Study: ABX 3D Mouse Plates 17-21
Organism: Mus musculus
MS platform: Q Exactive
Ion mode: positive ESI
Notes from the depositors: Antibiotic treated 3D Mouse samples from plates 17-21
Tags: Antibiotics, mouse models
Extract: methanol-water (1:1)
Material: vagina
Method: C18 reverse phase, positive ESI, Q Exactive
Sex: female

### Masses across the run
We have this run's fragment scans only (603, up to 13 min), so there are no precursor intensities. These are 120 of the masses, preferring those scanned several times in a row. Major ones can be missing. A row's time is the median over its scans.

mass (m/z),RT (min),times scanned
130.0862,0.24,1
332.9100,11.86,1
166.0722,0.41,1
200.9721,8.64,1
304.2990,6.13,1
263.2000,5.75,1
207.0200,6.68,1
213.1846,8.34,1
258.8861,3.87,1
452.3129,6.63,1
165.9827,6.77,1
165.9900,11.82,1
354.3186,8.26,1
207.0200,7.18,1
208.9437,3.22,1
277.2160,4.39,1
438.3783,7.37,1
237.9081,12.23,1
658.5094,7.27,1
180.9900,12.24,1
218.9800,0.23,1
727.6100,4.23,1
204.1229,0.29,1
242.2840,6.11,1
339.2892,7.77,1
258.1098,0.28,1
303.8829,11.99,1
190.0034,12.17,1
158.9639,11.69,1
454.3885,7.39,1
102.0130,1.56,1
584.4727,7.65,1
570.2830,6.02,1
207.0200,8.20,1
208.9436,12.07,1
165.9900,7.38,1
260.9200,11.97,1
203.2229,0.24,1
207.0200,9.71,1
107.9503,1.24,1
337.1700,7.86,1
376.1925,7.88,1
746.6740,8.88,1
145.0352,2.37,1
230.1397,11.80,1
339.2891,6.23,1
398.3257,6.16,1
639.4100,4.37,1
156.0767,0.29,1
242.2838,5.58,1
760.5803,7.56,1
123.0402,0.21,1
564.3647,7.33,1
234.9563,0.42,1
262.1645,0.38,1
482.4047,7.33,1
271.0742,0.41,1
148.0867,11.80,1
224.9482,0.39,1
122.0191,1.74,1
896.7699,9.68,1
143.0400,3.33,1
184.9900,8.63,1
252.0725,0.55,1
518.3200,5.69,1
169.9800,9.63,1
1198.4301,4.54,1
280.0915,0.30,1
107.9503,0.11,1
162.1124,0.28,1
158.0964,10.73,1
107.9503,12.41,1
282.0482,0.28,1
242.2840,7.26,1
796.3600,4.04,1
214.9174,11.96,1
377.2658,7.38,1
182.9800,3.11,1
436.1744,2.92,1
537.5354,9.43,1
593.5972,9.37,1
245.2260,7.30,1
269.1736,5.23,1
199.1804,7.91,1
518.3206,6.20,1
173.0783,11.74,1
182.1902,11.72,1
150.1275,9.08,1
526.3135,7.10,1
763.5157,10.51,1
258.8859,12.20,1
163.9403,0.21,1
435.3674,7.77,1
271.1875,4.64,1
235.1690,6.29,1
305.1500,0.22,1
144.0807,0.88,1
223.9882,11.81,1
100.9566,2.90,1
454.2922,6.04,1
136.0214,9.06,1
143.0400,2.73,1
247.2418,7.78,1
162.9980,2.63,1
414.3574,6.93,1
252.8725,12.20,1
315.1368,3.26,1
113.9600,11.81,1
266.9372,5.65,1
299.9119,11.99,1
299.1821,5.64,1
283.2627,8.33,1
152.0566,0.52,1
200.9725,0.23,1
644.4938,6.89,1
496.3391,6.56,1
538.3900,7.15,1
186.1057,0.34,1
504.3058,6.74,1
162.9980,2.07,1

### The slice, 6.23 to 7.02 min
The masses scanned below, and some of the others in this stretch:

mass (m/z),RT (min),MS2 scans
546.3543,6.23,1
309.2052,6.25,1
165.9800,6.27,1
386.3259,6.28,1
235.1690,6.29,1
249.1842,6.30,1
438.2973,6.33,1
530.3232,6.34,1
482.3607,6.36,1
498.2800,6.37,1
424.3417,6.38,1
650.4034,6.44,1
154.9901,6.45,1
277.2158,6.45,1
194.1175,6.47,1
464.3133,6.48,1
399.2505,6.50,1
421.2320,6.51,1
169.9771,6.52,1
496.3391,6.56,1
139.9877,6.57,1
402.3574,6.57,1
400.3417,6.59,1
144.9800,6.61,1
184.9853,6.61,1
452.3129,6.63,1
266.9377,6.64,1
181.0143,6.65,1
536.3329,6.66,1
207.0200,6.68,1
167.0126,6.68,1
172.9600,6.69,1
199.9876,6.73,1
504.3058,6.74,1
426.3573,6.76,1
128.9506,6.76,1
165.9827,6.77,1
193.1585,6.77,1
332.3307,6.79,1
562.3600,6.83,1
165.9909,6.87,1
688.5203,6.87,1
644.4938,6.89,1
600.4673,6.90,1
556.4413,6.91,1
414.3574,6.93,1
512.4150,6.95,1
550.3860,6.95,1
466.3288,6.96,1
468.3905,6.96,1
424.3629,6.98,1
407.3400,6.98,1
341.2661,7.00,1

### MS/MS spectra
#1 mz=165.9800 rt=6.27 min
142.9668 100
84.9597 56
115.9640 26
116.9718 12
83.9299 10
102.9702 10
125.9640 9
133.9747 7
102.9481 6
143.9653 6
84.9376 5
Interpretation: Reads as inorganic or metal-containing ion. Confidence 0.80.

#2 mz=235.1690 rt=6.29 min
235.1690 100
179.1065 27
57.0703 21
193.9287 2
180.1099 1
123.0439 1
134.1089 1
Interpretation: [M+H]+ of C15H22O2, probably 3,5-Ditert-butyl-4-hydroxybenzaldehyde, CC(C)(C)c1cc(C=O)cc(C(C)(C)C)c1O. Confidence 0.88.
Possible structures for C15H22O2 [M+H]+ (probability):
3,5-Ditert-butyl-4-hydroxybenzaldehyde, CC(C)(C)c1cc(C=O)cc(C(C)(C)C)c1O 88%
3,5-Di-tert-butylsalicylaldehyde, CC(C)(C)c1cc(C=O)c(O)c(C(C)(C)C)c1 6%
none of these 6%
Peaks:
57.0703 C4H9+ from *C(C)(C)C
123.0439 C7H7O2+
179.1065 C11H15O2+ from *c1cc(C=O)cc(C(C)(C)C)c1O
235.1690 C15H23O2+ precursor

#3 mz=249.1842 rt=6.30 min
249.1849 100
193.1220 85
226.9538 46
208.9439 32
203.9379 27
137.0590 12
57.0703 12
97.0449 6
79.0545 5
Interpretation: [M+H]+ of C16H24O2, probably 3',5'-Bis(tert-butyl)-4'-hydroxyacetophenone, CC(=O)c1cc(C(C)(C)C)c(O)c(C(C)(C)C)c1. Confidence 0.72.
Possible structures for C16H24O2 [M+H]+ (probability):
3',5'-Bis(tert-butyl)-4'-hydroxyacetophenone, CC(=O)c1cc(C(C)(C)C)c(O)c(C(C)(C)C)c1 72%
none of these 28%
Peaks:
57.0703 C4H9+ from *C(C)(C)C
79.0545 C6H7+
137.0590 C8H9O2+
193.1220 C12H17O2+ from *c1cc(C(C)=O)cc(C(C)(C)C)c1O
249.1849 C16H25O2+ precursor

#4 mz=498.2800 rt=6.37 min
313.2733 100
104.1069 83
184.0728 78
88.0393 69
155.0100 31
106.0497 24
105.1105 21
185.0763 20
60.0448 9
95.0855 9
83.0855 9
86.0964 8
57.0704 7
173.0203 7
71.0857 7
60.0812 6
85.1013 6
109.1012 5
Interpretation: No annotation.

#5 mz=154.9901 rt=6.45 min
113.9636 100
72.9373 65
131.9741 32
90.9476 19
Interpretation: Reads as inorganic or metal-containing ion. Confidence 0.80.

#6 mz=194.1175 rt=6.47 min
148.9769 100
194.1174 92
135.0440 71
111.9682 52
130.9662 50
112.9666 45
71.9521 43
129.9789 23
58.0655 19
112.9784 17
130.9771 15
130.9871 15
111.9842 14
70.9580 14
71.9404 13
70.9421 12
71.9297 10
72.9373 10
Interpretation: The ion is C11H16NO2+. Some main peaks are unassigned, so the spectrum may be mixed.

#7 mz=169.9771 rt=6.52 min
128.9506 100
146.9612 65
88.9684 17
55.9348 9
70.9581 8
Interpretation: Reads as inorganic or metal-containing ion. Confidence 0.80.

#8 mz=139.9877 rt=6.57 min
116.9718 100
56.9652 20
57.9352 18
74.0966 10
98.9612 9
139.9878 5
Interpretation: Reads as inorganic or metal-containing ion. Confidence 0.80.

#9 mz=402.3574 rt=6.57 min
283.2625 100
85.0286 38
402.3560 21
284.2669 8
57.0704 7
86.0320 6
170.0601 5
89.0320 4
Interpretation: Tentative composition C23H48NO4+. Confidence 0.63.
Peaks:
57.0704 C4H9+
85.0286 C4H5O2+
283.2625 C18H35O2+
402.3560 C23H48NO4+ precursor

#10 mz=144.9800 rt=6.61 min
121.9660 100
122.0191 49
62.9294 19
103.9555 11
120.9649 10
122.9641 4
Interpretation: Reads as inorganic or metal-containing ion. Confidence 0.80.

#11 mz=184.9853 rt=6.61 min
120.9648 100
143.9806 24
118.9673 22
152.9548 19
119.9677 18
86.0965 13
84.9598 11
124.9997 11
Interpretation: Reads as inorganic or metal-containing ion. Confidence 0.80.

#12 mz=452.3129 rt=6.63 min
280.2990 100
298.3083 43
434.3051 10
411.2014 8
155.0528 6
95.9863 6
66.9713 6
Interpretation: Tentatively the lipid LPE O-17:1 (C22H46NO6P, [M+H]+). A better scan would help confirm this. Confidence 0.55.
Peaks:
280.2990 C19H38N+

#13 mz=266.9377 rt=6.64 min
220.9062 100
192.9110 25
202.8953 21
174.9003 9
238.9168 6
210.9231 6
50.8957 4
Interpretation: Reads as inorganic or metal-containing ion. Confidence 0.80.

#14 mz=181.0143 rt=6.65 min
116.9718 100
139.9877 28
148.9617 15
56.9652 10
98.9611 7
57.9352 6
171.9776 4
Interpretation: Reads as inorganic or metal-containing ion. Confidence 0.80.

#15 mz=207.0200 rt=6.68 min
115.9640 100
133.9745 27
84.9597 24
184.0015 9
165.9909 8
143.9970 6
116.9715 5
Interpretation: Reads as inorganic or metal-containing ion. Confidence 0.80.

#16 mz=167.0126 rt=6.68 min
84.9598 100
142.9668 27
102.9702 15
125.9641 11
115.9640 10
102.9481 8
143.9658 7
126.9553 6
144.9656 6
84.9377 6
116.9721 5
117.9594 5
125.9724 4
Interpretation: Reads as inorganic or metal-containing ion. Confidence 0.80.

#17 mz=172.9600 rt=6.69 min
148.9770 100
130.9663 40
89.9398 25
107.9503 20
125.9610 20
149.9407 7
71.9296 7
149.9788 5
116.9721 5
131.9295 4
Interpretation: Reads as inorganic or metal-containing ion. Confidence 0.80.

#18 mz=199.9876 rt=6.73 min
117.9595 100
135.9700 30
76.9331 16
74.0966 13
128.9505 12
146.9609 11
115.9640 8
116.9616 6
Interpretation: Reads as inorganic or metal-containing ion. Confidence 0.80.

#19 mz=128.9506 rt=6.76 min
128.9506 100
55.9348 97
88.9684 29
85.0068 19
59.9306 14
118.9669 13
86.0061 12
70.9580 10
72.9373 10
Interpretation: Reads as inorganic or metal-containing ion. Confidence 0.80.

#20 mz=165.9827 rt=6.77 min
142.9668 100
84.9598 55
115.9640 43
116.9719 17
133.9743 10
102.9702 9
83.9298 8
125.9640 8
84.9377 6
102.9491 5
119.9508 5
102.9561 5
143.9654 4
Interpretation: Reads as inorganic or metal-containing ion. Confidence 0.80.

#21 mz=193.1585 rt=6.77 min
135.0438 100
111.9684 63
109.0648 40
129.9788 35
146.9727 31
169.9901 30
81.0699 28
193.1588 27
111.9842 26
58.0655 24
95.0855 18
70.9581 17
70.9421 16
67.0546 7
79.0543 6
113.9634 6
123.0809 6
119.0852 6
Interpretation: Tentative composition C13H21O+. A better scan would help confirm this. Some main peaks are unassigned, so the spectrum may be mixed.

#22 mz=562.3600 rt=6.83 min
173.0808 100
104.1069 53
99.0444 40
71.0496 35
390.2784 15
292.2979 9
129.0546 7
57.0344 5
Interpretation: No confident match or formula.

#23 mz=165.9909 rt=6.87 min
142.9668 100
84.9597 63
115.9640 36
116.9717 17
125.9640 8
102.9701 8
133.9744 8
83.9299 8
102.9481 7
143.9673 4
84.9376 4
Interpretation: Reads as inorganic or metal-containing ion. Confidence 0.80.

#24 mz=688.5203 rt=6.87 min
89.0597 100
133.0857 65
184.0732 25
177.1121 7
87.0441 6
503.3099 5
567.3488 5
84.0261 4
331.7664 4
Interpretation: Tentatively CCCCCCCCCCCCOCCOCCOCCOCCOCCOCCOCCOCCOCCOCCOCCO or a related isomer (C34H70O12, [M+NH4]+). Confidence 0.59.
Peaks:
87.0441 C4H7O2+
89.0597 C4H9O2+
133.0857 C6H13O3+
177.1121 C8H17O4+

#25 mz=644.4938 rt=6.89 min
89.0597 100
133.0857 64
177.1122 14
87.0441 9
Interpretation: Likely formula C32H66O11 ([M+NH4]+, ion C32H70NO11+). Confidence 0.88. Class: Organooxygen compounds.
Possible structures for C32H66O11 [M+NH4]+ (probability):
CCCCCCCCCCCCOCCOCCOCCOCCOCCOCCOCCOCCOCCOCCO 37%
CC(C)CC(C)CC(CC(C)C)OCCOCCOCCOCCOCCOCCOCCOCCOCCOCCO 6%
CCCCCCCCCCC(C)OCCOCCOCCOCCOCCOCCOCCOCCOCCOCCO (in silico) 4%
none of these 53%
Peaks:
87.0441 C4H7O2+
89.0597 C4H9O2+
133.0857 C6H13O3+
177.1122 C8H17O4+

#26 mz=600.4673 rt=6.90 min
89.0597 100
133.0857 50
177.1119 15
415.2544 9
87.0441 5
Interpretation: [M+NH4]+ of C30H62O10; probably Polidocanol, CCCCCCCCCCCCOCCOCCOCCOCCOCCOCCOCCOCCOCCO or a near isomer. Confidence 0.87. Class: Organooxygen compounds.
Peaks:
87.0441 C4H7O2+
89.0597 C4H9O2+
133.0857 C6H13O3+
177.1119 C8H17O4+
415.2544 C18H39O10+

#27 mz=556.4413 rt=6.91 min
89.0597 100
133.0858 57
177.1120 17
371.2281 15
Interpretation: [M+NH4]+ of C28H58O9; probably Octaethylene glycol monododecyl ether, CCCCCCCCCCCCOCCOCCOCCOCCOCCOCCOCCOCCO or a near isomer. Confidence 0.75. Class: Organooxygen compounds.
Peaks:
89.0597 C4H9O2+
133.0858 C6H13O3+
177.1120 C8H17O4+
371.2281 C16H35O9+

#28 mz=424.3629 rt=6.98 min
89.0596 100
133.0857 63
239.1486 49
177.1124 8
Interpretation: [M+NH4]+ of C22H46O6; probably Laureth-5, CCCCCCCCCCCCOCCOCCOCCOCCOCCO or a near isomer. Confidence 0.78. Class: Organooxygen compounds.
Possible structures for C22H46O6 [M+NH4]+ (probability):
Laureth-5, CCCCCCCCCCCCOCCOCCOCCOCCOCCO 49%
CCCCCCCCCCC(C)OCCOCCOCCOCCOCCO 17%
CCCCCCCCCC(CC)OCCOCCOCCOCCOCCO 9%
CCCCCCCC(CCCC)OCCOCCOCCOCCOCCO 4%
none of these 21%
Peaks:
239.1486 C10H23O6+

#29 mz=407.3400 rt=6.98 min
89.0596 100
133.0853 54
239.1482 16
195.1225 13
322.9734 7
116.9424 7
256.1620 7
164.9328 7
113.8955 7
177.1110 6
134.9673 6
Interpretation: No confident match or formula.

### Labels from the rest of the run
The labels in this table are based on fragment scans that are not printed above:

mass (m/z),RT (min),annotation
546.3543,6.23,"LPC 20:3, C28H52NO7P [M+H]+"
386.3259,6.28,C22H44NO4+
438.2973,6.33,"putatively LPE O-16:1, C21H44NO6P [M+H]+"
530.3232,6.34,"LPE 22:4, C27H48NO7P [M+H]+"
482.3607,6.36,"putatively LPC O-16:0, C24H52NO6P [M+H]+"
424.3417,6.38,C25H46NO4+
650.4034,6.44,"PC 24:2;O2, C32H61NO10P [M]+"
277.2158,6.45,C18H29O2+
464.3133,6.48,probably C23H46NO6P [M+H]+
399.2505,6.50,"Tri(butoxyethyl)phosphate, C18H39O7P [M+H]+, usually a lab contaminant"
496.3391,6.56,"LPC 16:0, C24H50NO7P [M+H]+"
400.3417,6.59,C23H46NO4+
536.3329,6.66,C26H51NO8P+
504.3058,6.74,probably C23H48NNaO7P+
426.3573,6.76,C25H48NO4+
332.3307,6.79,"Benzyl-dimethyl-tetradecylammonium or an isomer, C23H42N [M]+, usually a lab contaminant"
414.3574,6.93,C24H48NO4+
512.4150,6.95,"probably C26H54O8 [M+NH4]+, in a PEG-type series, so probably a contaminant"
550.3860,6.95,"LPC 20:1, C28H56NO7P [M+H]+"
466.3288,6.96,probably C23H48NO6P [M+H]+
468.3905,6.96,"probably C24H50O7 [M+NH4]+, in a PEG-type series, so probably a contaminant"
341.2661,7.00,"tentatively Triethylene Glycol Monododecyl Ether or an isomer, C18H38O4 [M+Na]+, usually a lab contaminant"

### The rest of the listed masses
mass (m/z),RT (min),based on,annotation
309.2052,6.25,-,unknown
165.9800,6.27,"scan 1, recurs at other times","probably an inorganic or metal-containing ion (perhaps background, or a peak's tail)"
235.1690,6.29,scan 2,"likely 3,5-Ditert-butyl-4-hydroxybenzaldehyde, C15H22O2 [M+H]+, usually a lab contaminant"
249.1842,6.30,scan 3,"likely 3',5'-Bis(tert-butyl)-4'-hydroxyacetophenone, C16H24O2 [M+H]+, usually a lab contaminant"
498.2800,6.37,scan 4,unknown
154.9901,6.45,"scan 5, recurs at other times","probably an inorganic or metal-containing ion (perhaps background, or a peak's tail)"
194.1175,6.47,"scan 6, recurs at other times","probably C11H16NO2+ (the spectrum may be mixed) (perhaps background, or a peak's tail)"
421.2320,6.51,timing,"probably [M+Na]+ of the molecule that gives 399.2505 (Tri(butoxyethyl)phosphate), usually a lab contaminant"
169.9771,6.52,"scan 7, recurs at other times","probably an inorganic or metal-containing ion (perhaps background, or a peak's tail)"
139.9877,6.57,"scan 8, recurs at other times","probably an inorganic or metal-containing ion (perhaps background, or a peak's tail)"
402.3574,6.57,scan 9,tentatively C23H48NO4+
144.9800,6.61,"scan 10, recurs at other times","probably an inorganic or metal-containing ion (perhaps background, or a peak's tail)"
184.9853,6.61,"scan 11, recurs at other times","probably an inorganic or metal-containing ion (perhaps background, or a peak's tail)"
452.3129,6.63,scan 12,"tentatively LPE O-17:1, C22H46NO6P [M+H]+"
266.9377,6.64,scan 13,probably an inorganic or metal-containing ion
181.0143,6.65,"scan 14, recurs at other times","probably an inorganic or metal-containing ion (perhaps background, or a peak's tail)"
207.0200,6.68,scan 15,probably an inorganic or metal-containing ion
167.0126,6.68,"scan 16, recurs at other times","probably an inorganic or metal-containing ion (perhaps background, or a peak's tail)"
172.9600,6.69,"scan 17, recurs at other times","probably an inorganic or metal-containing ion (perhaps background, or a peak's tail)"
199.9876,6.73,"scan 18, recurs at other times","probably an inorganic or metal-containing ion (perhaps background, or a peak's tail)"
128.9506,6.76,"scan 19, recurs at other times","probably an inorganic or metal-containing ion (perhaps background, or a peak's tail)"
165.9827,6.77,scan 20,probably an inorganic or metal-containing ion
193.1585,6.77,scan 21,tentatively C13H21O+ (the spectrum may be mixed)
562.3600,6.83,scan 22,unknown
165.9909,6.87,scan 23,probably an inorganic or metal-containing ion
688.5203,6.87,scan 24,"tentatively CCCCCCCCCCCCOCCOCCOCCOCCOCCOCCOCCOCCOCCOCCOCCO or an isomer, C34H70O12 [M+NH4]+, usually a lab contaminant"
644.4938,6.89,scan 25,"probably C32H66O11 [M+NH4]+, in a PEG-type series, so probably a contaminant"
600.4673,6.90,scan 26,"likely Polidocanol or an isomer, C30H62O10 [M+NH4]+, usually a lab contaminant"
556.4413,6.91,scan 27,"likely Octaethylene glycol monododecyl ether or an isomer, C28H58O9 [M+NH4]+, usually a lab contaminant"
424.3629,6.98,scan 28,"likely Laureth-5 or an isomer, C22H46O6 [M+NH4]+, usually a lab contaminant"
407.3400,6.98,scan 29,unknown

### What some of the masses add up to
- At 6.50 min, 2 masses probably come from one molecule, Tri(butoxyethyl)phosphate (C18H39O7P), usually a lab contaminant: 399.2505 [M+H]+ and 421.2320 [M+Na]+.